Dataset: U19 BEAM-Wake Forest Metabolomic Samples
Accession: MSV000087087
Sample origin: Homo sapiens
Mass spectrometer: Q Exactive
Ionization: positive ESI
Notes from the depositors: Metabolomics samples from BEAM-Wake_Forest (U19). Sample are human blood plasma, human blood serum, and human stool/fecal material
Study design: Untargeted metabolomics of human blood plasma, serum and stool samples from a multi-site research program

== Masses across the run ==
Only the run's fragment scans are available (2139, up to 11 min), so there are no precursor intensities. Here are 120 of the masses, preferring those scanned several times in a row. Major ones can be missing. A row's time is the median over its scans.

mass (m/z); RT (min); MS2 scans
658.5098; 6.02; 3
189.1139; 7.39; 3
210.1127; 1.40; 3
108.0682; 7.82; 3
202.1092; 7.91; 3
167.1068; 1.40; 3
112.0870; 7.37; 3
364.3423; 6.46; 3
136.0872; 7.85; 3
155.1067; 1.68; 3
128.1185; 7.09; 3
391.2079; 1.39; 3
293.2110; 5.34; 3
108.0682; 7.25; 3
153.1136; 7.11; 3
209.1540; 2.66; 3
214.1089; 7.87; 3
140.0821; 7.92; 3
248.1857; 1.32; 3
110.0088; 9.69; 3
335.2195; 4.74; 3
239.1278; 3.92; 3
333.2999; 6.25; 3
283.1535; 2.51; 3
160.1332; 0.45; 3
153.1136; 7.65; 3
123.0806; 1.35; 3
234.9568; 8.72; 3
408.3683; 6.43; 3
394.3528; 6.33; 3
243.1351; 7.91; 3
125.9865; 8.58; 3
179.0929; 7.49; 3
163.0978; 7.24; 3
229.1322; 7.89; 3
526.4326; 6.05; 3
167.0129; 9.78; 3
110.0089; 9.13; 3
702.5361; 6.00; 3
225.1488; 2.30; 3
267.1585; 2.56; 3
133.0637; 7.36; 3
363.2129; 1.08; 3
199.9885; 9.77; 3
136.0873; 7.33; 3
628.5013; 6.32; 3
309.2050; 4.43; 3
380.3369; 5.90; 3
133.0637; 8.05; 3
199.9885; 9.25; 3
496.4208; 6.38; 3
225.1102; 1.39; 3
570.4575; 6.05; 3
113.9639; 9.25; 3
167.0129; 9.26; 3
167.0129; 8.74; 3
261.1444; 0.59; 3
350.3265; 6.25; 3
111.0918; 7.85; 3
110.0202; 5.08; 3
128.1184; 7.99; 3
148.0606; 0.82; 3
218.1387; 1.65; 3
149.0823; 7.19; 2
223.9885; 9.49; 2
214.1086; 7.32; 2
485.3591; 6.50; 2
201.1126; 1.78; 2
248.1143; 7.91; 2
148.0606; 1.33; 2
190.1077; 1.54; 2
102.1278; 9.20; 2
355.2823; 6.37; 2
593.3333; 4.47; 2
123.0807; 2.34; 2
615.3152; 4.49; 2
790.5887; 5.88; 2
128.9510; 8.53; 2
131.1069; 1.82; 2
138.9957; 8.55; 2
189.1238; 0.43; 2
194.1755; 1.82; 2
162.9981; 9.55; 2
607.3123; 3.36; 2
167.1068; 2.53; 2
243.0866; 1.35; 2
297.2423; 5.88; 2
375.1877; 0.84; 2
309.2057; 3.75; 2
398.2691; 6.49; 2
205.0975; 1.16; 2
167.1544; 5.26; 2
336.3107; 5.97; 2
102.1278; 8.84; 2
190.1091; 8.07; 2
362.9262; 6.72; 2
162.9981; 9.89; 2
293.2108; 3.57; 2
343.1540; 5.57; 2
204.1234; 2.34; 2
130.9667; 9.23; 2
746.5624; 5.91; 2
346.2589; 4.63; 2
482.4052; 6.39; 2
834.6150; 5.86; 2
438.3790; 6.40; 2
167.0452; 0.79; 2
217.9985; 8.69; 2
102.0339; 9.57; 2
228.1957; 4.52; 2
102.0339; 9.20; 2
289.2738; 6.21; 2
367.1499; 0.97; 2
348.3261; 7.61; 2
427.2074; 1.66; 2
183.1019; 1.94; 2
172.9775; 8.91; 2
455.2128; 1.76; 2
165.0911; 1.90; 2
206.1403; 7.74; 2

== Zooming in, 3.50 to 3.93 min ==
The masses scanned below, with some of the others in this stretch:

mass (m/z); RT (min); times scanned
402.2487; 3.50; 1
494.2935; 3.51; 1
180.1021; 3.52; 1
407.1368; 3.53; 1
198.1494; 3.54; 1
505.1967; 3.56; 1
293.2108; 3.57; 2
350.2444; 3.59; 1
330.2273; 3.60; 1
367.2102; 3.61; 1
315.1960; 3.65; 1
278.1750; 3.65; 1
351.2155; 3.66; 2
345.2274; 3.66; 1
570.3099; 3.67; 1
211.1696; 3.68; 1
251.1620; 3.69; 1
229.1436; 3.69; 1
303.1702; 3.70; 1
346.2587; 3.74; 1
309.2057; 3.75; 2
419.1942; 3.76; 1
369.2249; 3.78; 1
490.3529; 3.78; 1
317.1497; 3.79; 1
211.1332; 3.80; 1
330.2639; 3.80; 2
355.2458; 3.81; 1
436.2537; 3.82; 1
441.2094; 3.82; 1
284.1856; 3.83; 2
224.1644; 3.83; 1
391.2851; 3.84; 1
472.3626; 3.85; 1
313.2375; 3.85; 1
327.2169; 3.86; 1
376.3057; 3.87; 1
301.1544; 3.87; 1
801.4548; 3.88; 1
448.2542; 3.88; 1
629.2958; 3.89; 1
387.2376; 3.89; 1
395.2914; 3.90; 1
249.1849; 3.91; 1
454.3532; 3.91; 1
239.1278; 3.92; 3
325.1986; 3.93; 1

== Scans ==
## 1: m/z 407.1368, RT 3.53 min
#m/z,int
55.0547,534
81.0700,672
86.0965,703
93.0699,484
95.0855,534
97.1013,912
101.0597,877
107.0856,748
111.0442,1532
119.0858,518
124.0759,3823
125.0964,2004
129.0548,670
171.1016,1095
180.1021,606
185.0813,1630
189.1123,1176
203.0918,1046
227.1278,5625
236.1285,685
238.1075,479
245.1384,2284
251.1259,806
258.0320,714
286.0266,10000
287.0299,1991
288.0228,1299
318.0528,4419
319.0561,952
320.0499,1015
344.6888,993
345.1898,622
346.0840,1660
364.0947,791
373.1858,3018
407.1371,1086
Tentative composition C20H24ClN2O5+. Estimated probability 0.89.
Peak assignments:
- 55.0547: C4H7+
- 81.0700: C6H9+
- 86.0965: C5H12N+
- 93.0699: C7H9+
- 95.0855: C7H11+
- 97.1013: C7H13+
- 101.0597: C5H9O2+
- 107.0856: C8H11+
- 111.0442: C6H7O2+
- 119.0858: C9H11+
- 124.0759: C7H10NO+
- 125.0964: C8H13O+
- 129.0548: C6H9O3+
- 171.1016: C9H15O3+
- 180.1021: C10H14NO2+
- 185.0813: C9H13O4+
- 189.1123: C9H17O4+
- 203.0918: C9H15O5+
- 227.1278: C12H19O4+
- 236.1285: C13H18NO3+
- 238.1075: C12H16NO4+
- 245.1384: C12H21O5+
- 258.0320: C14H9ClNO2+
- 318.0528: C16H13ClNO4+ loss of C4H11NO
- 346.0840: C18H17ClNO4+ loss of C2H7NO
- 364.0947: C18H19ClNO5+ loss of C2H5N
- 407.1371: C20H24ClN2O5+ precursor

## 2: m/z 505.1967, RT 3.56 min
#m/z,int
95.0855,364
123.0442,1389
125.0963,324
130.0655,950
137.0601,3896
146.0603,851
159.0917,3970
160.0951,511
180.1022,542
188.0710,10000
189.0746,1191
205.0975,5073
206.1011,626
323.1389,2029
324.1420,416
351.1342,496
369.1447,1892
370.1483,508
By mass alone: 159.0917 C10H11N2+, 137.0601 C8H9O2+, 130.0655 C9H8N+, 123.0442 C7H7O2+. Commonly read as 159.0917 (tryptophan immonium), though other structures fit. Ranked ion formulas (unconfirmed): C20H33N4O9S+ 0.19. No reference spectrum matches.

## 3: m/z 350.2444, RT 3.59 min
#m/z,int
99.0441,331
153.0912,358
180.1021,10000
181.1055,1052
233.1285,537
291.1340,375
Ranked ion formulas (unconfirmed): C19H32N3O3+ 0.09. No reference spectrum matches.

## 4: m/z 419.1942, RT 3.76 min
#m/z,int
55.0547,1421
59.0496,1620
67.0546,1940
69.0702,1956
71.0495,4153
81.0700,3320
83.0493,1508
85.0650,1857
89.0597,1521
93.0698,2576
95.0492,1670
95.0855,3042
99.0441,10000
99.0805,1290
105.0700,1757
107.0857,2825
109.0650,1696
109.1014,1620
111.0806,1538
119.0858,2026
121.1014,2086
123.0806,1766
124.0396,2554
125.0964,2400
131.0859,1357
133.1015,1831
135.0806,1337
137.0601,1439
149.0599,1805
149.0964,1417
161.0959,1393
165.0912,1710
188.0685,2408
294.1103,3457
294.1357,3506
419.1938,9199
By mass alone: 165.0912 C10H13O2+, 161.0959 C11H13O+, 149.0964 C10H13O+, 137.0601 C8H9O2+, 135.0806 C9H11O+, 133.1015 C10H13+, 131.0859 C10H11+, 125.0964 C8H13O+, 124.0396 C6H6NO2+, 123.0806 C8H11O+, 121.1014 C9H13+, 119.0858 C9H11+, 111.0806 C7H11O+, 109.1014 C8H13+, 109.0650 C7H9O+, 107.0857 C8H11+, 105.0700 C8H9+, 99.0805 C6H11O+, 99.0441 C5H7O2+, 95.0855 C7H11+, 95.0492 C6H7O+, 93.0698 C7H9+, 89.0597 C4H9O2+, 85.0650 C5H9O+, 83.0493 C5H7O+, 81.0700 C6H9+, 71.0495 C4H7O+, 69.0702 C5H9+, 67.0546 C5H7+, 59.0496 C3H7O+, 55.0547 C4H7+. Commonly read as 89.0597 (polyethylene glycol unit), though other structures fit. Ranked ion formulas (unconfirmed): C23H26F3N2O2+ 0.29. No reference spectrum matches.

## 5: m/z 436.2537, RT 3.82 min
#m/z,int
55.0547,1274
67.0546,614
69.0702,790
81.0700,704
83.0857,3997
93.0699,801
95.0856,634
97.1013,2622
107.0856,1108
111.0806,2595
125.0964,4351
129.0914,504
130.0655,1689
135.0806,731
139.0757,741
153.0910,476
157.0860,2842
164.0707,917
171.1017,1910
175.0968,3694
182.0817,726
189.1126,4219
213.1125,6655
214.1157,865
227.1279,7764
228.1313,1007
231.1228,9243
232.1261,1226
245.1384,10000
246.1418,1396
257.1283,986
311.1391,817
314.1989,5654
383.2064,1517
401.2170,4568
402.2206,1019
Tentative composition C20H38NO9+.
Peak assignments:
- 55.0547: C4H7+
- 67.0546: C5H7+
- 69.0702: C5H9+
- 81.0700: C6H9+
- 83.0857: C6H11+
- 93.0699: C7H9+
- 95.0856: C7H11+
- 97.1013: C7H13+
- 107.0856: C8H11+
- 111.0806: C7H11O+
- 125.0964: C8H13O+
- 129.0914: C7H13O2+
- 135.0806: C9H11O+
- 139.0757: C8H11O2+
- 153.0910: C9H13O2+
- 157.0860: C8H13O3+
- 164.0707: C9H10NO2+
- 171.1017: C9H15O3+
- 175.0968: C8H15O4+
- 182.0817: C9H12NO3+
- 189.1126: C9H17O4+
- 213.1125: C11H17O4+
- 227.1279: C12H19O4+
- 231.1228: C11H19O5+
- 245.1384: C12H21O5+
- 383.2064: C20H31O7+ loss of 2 H2O + NH3
- 401.2170: C20H33O8+ loss of H2O + NH3

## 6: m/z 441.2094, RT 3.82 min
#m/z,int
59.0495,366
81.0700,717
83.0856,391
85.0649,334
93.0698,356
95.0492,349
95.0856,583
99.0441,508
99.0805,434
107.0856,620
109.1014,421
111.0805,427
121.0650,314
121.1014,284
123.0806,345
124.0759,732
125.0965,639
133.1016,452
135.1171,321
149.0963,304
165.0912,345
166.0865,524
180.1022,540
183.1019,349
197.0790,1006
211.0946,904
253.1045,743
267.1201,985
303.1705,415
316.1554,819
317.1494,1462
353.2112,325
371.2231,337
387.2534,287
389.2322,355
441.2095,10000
Likely formula C20H34O9 ([M+Na]+, ion C20H34NaO9+). A better scan would help confirm this. Estimated probability 0.91.
Peak assignments:
- 59.0495: C3H7O+
- 81.0700: C6H9+
- 83.0856: C6H11+
- 85.0649: C5H9O+
- 93.0698: C7H9+
- 95.0492: C6H7O+
- 95.0856: C7H11+
- 99.0441: C5H7O2+
- 99.0805: C6H11O+
- 107.0856: C8H11+
- 109.1014: C8H13+
- 111.0805: C7H11O+
- 121.0650: C8H9O+
- 121.1014: C9H13+
- 123.0806: C8H11O+
- 125.0965: C8H13O+
- 133.1016: C10H13+
- 135.1171: C10H15+
- 149.0963: C10H13O+
- 165.0912: C10H13O2+
- 183.1019: C10H15O3+
- 197.0790: C8H14NaO4+
- 211.0946: C9H16NaO4+
- 253.1045: C11H18NaO5+
- 267.1201: C12H20NaO5+
- 441.2095: C20H34NaO9+ precursor

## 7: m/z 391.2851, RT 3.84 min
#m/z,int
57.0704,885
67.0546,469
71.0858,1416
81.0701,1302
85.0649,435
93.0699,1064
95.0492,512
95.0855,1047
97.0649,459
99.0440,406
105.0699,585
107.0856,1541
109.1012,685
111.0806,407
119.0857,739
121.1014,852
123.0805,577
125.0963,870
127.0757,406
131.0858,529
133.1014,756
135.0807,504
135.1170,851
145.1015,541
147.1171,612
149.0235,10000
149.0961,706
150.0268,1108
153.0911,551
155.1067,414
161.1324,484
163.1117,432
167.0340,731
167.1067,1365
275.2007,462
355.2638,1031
Tentative composition C24H39O4+. Estimated probability 0.86.
Peak assignments:
- 57.0704: C4H9+
- 67.0546: C5H7+
- 71.0858: C5H11+
- 81.0701: C6H9+
- 85.0649: C5H9O+
- 93.0699: C7H9+
- 95.0492: C6H7O+
- 95.0855: C7H11+
- 97.0649: C6H9O+
- 99.0440: C5H7O2+
- 105.0699: C8H9+
- 107.0856: C8H11+
- 109.1012: C8H13+
- 111.0806: C7H11O+
- 119.0857: C9H11+
- 121.1014: C9H13+
- 123.0805: C8H11O+
- 125.0963: C8H13O+
- 127.0757: C7H11O2+
- 131.0858: C10H11+
- 133.1014: C10H13+
- 135.0807: C9H11O+
- 135.1170: C10H15+
- 145.1015: C11H13+
- 147.1171: C11H15+
- 149.0235: C8H5O3+
- 149.0961: C10H13O+
- 153.0911: C9H13O2+
- 155.1067: C9H15O2+
- 161.1324: C12H17+
- 163.1117: C11H15O+
- 167.0340: C8H7O4+
- 167.1067: C10H15O2+
- 275.2007: C18H27O2+
- 355.2638: C24H35O2+ loss of 2 H2O

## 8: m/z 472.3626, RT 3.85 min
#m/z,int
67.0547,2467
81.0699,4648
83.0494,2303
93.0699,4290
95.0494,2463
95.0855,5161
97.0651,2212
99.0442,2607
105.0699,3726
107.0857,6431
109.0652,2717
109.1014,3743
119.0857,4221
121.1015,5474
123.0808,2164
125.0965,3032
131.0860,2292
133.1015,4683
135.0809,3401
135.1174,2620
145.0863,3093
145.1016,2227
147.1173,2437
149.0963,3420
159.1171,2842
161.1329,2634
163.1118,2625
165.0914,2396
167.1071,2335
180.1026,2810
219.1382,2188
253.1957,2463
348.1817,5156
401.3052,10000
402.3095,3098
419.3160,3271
Tentative composition C26H50NO6+. Estimated probability 0.81.
Peak assignments:
- 67.0547: C5H7+
- 81.0699: C6H9+
- 83.0494: C5H7O+
- 93.0699: C7H9+
- 95.0494: C6H7O+
- 95.0855: C7H11+
- 97.0651: C6H9O+
- 99.0442: C5H7O2+
- 105.0699: C8H9+
- 107.0857: C8H11+
- 109.0652: C7H9O+
- 109.1014: C8H13+
- 119.0857: C9H11+
- 121.1015: C9H13+
- 123.0808: C8H11O+
- 125.0965: C8H13O+
- 131.0860: C10H11+
- 133.1015: C10H13+
- 135.0809: C9H11O+
- 135.1174: C10H15+
- 145.0863: C7H13O3+
- 145.1016: C11H13+
- 147.1173: C11H15+
- 149.0963: C10H13O+
- 159.1171: C12H15+
- 161.1329: C12H17+
- 163.1118: C11H15O+
- 165.0914: C10H13O2+
- 167.1071: C10H15O2+
- 180.1026: C10H14NO2+
- 219.1382: C14H19O2+
- 253.1957: C19H25+
- 401.3052: C26H41O3+
- 419.3160: C26H43O4+ loss of 2 H2O + NH3

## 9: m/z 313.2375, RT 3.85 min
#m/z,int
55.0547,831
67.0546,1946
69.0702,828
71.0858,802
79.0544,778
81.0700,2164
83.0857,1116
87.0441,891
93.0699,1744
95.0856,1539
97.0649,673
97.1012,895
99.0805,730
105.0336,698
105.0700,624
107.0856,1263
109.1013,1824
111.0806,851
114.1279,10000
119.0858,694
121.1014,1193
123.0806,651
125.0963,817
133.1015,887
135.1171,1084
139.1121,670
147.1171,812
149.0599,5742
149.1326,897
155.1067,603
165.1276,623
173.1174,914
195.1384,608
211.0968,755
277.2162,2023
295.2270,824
Likely formula C18H32O4 ([M+H]+, ion C18H33O4+). Estimated probability 0.74.
Peak assignments:
- 55.0547: C4H7+
- 67.0546: C5H7+
- 69.0702: C5H9+
- 71.0858: C5H11+
- 79.0544: C6H7+
- 81.0700: C6H9+
- 83.0857: C6H11+
- 87.0441: C4H7O2+
- 93.0699: C7H9+
- 95.0856: C7H11+
- 97.0649: C6H9O+
- 97.1012: C7H13+
- 99.0805: C6H11O+
- 105.0336: C7H5O+
- 105.0700: C8H9+
- 107.0856: C8H11+
- 109.1013: C8H13+
- 111.0806: C7H11O+
- 119.0858: C9H11+
- 121.1014: C9H13+
- 123.0806: C8H11O+
- 125.0963: C8H13O+
- 133.1015: C10H13+
- 135.1171: C10H15+
- 139.1121: C9H15O+
- 147.1171: C11H15+
- 149.0599: C9H9O2+
- 149.1326: C11H17+
- 155.1067: C9H15O2+
- 165.1276: C11H17O+
- 173.1174: C9H17O3+
- 195.1384: C12H19O2+
- 277.2162: C18H29O2+ loss of 2 H2O
- 295.2270: C18H31O3+ loss of H2O

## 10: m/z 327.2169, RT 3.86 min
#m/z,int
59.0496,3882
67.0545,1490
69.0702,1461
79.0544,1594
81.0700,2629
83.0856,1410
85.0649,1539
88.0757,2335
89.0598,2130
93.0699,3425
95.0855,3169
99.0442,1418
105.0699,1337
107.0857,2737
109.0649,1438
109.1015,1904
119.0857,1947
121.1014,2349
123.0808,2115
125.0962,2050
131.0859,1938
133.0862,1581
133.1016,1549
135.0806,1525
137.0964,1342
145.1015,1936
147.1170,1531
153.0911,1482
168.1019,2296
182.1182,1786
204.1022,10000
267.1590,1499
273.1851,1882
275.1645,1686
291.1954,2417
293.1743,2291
Likely formula C18H30O5 ([M+H]+, ion C18H31O5+). Estimated probability 0.88.
Peak assignments:
- 59.0496: C3H7O+
- 67.0545: C5H7+
- 69.0702: C5H9+
- 79.0544: C6H7+
- 81.0700: C6H9+
- 83.0856: C6H11+
- 85.0649: C5H9O+
- 93.0699: C7H9+
- 95.0855: C7H11+
- 99.0442: C5H7O2+
- 105.0699: C8H9+
- 107.0857: C8H11+
- 109.0649: C7H9O+
- 109.1015: C8H13+
- 119.0857: C9H11+
- 121.1014: C9H13+
- 123.0808: C8H11O+
- 125.0962: C8H13O+
- 131.0859: C10H11+
- 133.1016: C10H13+
- 135.0806: C9H11O+
- 137.0964: C9H13O+
- 145.1015: C11H13+
- 147.1170: C11H15+
- 153.0911: C9H13O2+
- 267.1590: C15H23O4+ loss of C3H8O
- 273.1851: C18H25O2+ loss of 3 H2O
- 275.1645: C17H23O3+
- 291.1954: C18H27O3+ loss of 2 H2O
- 293.1743: C17H25O4+

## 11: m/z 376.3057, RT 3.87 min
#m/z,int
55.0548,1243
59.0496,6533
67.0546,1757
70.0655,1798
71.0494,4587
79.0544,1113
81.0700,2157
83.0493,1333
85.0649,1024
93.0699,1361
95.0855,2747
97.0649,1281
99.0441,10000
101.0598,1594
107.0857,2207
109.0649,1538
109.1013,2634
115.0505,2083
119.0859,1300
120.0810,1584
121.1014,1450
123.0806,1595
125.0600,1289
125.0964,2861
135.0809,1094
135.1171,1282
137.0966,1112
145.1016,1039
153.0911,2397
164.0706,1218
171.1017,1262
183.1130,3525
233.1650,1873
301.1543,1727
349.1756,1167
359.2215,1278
Likely formula C20H38O5 ([M+NH4]+, ion C20H42NO5+). Estimated probability 0.78.
Peak assignments:
- 55.0548: C4H7+
- 59.0496: C3H7O+
- 67.0546: C5H7+
- 71.0494: C4H7O+
- 79.0544: C6H7+
- 81.0700: C6H9+
- 83.0493: C5H7O+
- 85.0649: C5H9O+
- 93.0699: C7H9+
- 95.0855: C7H11+
- 97.0649: C6H9O+
- 99.0441: C5H7O2+
- 101.0598: C5H9O2+
- 107.0857: C8H11+
- 109.0649: C7H9O+
- 109.1013: C8H13+
- 119.0859: C9H11+
- 121.1014: C9H13+
- 123.0806: C8H11O+
- 125.0600: C7H9O2+
- 125.0964: C8H13O+
- 135.0809: C9H11O+
- 135.1171: C10H15+
- 137.0966: C9H13O+
- 145.1016: C11H13+
- 153.0911: C9H13O2+
- 171.1017: C9H15O3+

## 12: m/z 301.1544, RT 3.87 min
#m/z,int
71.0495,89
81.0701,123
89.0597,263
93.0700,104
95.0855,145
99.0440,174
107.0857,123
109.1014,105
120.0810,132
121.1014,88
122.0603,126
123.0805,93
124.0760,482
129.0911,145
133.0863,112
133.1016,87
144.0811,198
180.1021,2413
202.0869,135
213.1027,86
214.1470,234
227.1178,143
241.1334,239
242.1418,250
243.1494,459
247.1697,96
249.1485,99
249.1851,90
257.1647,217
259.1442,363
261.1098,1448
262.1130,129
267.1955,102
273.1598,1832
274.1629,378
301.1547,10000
Tentative composition C17H21N2O3+. May be an in-source fragment. Estimated probability 0.72.
Peak assignments:
- 81.0701: C6H9+
- 93.0700: C7H9+
- 95.0855: C7H11+
- 99.0440: C5H7O2+
- 107.0857: C8H11+
- 109.1014: C8H13+
- 120.0810: C8H10N+
- 122.0603: C7H8NO+
- 124.0760: C7H10NO+
- 129.0911: C7H13O2+
- 144.0811: C10H10N+
- 180.1021: C10H14NO2+
- 202.0869: C12H12NO2+ loss of C5H9NO
- 227.1178: C14H15N2O+ loss of C3H6O2
- 241.1334: C15H17N2O+ loss of C2H4O2
- 242.1418: C15H18N2O+•
- 243.1494: C15H19N2O+ loss of C2H2O2
- 257.1647: C16H21N2O+ loss of CO2
- 259.1442: C15H19N2O2+ loss of C2H2O
- 273.1598: C16H21N2O2+ loss of CO
- 301.1547: C17H21N2O3+ precursor

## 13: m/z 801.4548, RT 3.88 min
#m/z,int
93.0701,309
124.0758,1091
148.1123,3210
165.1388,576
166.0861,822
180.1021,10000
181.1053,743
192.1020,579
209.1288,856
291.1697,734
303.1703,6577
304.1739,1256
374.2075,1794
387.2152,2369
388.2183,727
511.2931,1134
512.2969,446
By mass alone: 165.1388 C10H17N2+, 148.1123 C10H14N+, 124.0758 C7H10NO+. Formula: undetermined. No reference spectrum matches.

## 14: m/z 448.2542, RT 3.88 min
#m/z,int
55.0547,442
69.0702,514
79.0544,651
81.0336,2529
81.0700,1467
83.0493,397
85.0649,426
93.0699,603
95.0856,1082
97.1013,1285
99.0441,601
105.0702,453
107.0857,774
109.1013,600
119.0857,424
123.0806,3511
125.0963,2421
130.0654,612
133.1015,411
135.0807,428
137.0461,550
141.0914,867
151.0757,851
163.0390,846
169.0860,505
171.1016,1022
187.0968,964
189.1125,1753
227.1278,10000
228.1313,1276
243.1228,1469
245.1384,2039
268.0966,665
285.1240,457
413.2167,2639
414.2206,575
Tentative composition C21H38NO9+.
Peak assignments:
- 55.0547: C4H7+
- 69.0702: C5H9+
- 79.0544: C6H7+
- 81.0336: C5H5O+
- 81.0700: C6H9+
- 85.0649: C5H9O+
- 93.0699: C7H9+
- 95.0856: C7H11+
- 97.1013: C7H13+
- 99.0441: C5H7O2+
- 105.0702: C8H9+
- 107.0857: C8H11+
- 109.1013: C8H13+
- 119.0857: C9H11+
- 123.0806: C8H11O+
- 125.0963: C8H13O+
- 133.1015: C10H13+
- 135.0807: C9H11O+
- 141.0914: C8H13O2+
- 151.0757: C9H11O2+
- 163.0390: C9H7O3+
- 169.0860: C9H13O3+
- 171.1016: C9H15O3+
- 187.0968: C9H15O4+
- 189.1125: C9H17O4+
- 227.1278: C12H19O4+
- 243.1228: C12H19O5+
- 245.1384: C12H21O5+
- 413.2167: C21H33O8+ loss of H2O + NH3

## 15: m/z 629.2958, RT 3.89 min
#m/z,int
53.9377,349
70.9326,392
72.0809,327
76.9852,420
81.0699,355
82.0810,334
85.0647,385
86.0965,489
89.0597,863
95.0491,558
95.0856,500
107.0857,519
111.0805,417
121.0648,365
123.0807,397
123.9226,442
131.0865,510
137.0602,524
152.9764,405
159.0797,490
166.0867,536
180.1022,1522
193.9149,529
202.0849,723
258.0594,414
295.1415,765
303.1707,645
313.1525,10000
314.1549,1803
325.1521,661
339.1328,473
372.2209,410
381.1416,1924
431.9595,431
Tentative composition C33H42N4NaO7+. This ion alone may not settle the call. Estimated probability 0.67.
Peak assignments:
- 86.0965: C5H12N+
- 95.0491: C6H7O+
- 95.0856: C7H11+
- 107.0857: C8H11+
- 111.0805: C7H11O+
- 131.0865: C10H11+
- 137.0602: C8H9O2+
- 166.0867: C9H12NO2+
- 180.1022: C10H14NO2+
- 202.0849: C10H13NNaO2+
- 258.0594: C8H13NNaO7+
- 295.1415: C16H20N2NaO2+
- 303.1707: C17H23N2O3+
- 313.1525: C16H22N2NaO3+
- 325.1521: C17H22N2NaO3+
- 339.1328: C17H20N2NaO4+

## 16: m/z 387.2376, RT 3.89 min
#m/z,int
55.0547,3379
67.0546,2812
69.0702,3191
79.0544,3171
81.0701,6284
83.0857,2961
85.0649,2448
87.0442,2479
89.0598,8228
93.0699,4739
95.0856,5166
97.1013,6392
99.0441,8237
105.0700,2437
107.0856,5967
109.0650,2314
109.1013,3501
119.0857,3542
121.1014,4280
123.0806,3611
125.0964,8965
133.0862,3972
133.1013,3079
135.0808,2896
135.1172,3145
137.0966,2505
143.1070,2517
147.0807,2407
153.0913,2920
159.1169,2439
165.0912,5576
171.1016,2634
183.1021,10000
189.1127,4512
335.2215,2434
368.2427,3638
Composition C20H35O7+; not identified further. A better scan would help confirm this. Estimated probability 0.98.
Peak assignments:
- 55.0547: C4H7+
- 67.0546: C5H7+
- 69.0702: C5H9+
- 79.0544: C6H7+
- 81.0701: C6H9+
- 83.0857: C6H11+
- 85.0649: C5H9O+
- 87.0442: C4H7O2+
- 89.0598: C4H9O2+
- 93.0699: C7H9+
- 95.0856: C7H11+
- 97.1013: C7H13+
- 99.0441: C5H7O2+
- 105.0700: C8H9+
- 107.0856: C8H11+
- 109.0650: C7H9O+
- 109.1013: C8H13+
- 119.0857: C9H11+
- 121.1014: C9H13+
- 123.0806: C8H11O+
- 125.0964: C8H13O+
- 133.0862: C6H13O3+
- 133.1013: C10H13+
- 135.0808: C9H11O+
- 135.1172: C10H15+
- 137.0966: C9H13O+
- 143.1070: C8H15O2+
- 147.0807: C10H11O+
- 153.0913: C9H13O2+
- 159.1169: C12H15+
- 165.0912: C10H13O2+
- 171.1016: C9H15O3+
- 183.1021: C10H15O3+
- 189.1127: C9H17O4+

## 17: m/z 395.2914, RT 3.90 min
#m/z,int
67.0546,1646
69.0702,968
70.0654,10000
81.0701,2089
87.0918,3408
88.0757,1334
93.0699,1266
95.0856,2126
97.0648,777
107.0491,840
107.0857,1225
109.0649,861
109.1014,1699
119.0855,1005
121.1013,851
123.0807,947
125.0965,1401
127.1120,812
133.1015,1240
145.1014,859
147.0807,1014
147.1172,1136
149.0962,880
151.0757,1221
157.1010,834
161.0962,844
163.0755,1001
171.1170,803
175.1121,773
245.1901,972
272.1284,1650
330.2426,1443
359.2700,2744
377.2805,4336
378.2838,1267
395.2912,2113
Composition C22H39N2O4+; not identified further. Estimated probability 0.97.
Peak assignments:
- 67.0546: C5H7+
- 69.0702: C5H9+
- 70.0654: C4H8N+
- 81.0701: C6H9+
- 87.0918: C4H11N2+
- 88.0757: C4H10NO+
- 93.0699: C7H9+
- 95.0856: C7H11+
- 97.0648: C6H9O+
- 107.0491: C7H7O+
- 107.0857: C8H11+
- 109.0649: C7H9O+
- 109.1014: C8H13+
- 119.0855: C9H11+
- 121.1013: C9H13+
- 123.0807: C8H11O+
- 125.0965: C8H13O+
- 127.1120: C8H15O+
- 133.1015: C10H13+
- 145.1014: C11H13+
- 147.0807: C10H11O+
- 147.1172: C11H15+
- 149.0962: C10H13O+
- 151.0757: C9H11O2+
- 157.1010: C12H13+
- 161.0962: C11H13O+
- 163.0755: C10H11O2+
- 171.1170: C13H15+
- 175.1121: C12H15O+
- 245.1901: C17H25O+
- 330.2426: C21H32NO2+
- 359.2700: C22H35N2O2+ loss of 2 H2O
- 377.2805: C22H37N2O3+ loss of H2O
- 395.2912: C22H39N2O4+ precursor

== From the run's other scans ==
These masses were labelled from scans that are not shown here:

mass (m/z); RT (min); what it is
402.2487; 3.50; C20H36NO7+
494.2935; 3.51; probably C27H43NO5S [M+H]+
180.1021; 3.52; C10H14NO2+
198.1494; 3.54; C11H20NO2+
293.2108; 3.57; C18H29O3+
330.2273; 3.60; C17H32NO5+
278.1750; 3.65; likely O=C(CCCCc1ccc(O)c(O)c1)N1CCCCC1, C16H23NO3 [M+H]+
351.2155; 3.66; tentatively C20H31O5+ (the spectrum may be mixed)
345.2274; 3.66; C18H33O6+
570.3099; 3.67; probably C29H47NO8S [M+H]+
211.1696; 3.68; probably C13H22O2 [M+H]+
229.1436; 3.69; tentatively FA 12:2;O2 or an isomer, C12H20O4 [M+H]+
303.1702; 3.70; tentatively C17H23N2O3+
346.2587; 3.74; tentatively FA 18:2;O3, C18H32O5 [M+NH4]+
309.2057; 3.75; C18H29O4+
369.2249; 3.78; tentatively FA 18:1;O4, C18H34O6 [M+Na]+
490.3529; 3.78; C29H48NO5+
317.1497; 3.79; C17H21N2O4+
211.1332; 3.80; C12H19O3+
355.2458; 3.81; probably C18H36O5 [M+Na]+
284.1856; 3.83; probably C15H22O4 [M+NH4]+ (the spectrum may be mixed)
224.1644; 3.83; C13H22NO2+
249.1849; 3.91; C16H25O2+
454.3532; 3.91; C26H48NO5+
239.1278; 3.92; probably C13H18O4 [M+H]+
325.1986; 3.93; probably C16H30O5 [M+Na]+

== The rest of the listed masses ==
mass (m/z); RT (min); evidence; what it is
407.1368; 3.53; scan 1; tentatively C20H24ClN2O5+
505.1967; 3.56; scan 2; no label
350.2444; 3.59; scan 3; no label
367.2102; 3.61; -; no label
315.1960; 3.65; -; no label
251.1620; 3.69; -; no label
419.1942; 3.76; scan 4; no label
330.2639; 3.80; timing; probably [M+NH4]+ of the molecule that gives 313.2375 (C18H32O4)
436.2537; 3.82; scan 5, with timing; probably [M+NH4]+ of the molecule that gives 441.2094 (C20H34O9)
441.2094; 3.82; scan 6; probably C20H34O9 [M+Na]+
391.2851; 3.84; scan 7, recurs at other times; tentatively C24H39O4+ (perhaps background, or a peak's tail)
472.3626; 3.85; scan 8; tentatively C26H50NO6+
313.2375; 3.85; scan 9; probably C18H32O4 [M+H]+
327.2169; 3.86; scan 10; probably C18H30O5 [M+H]+
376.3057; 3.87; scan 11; probably C20H38O5 [M+NH4]+
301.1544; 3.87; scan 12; tentatively C17H21N2O3+
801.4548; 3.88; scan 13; no label
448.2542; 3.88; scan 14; tentatively C21H38NO9+
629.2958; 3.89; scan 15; tentatively C33H42N4NaO7+
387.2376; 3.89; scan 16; probably C20H35O7+
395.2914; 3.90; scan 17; C22H39N2O4+

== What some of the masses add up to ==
- At 3.82 min, 2 masses probably come from one molecule, C20H34O9: 441.2094 [M+Na]+ and 436.2537 [M+NH4]+.
- At 3.85 min, 2 masses probably come from one molecule, C18H32O4: 313.2375 [M+H]+ and 330.2639 [M+NH4]+.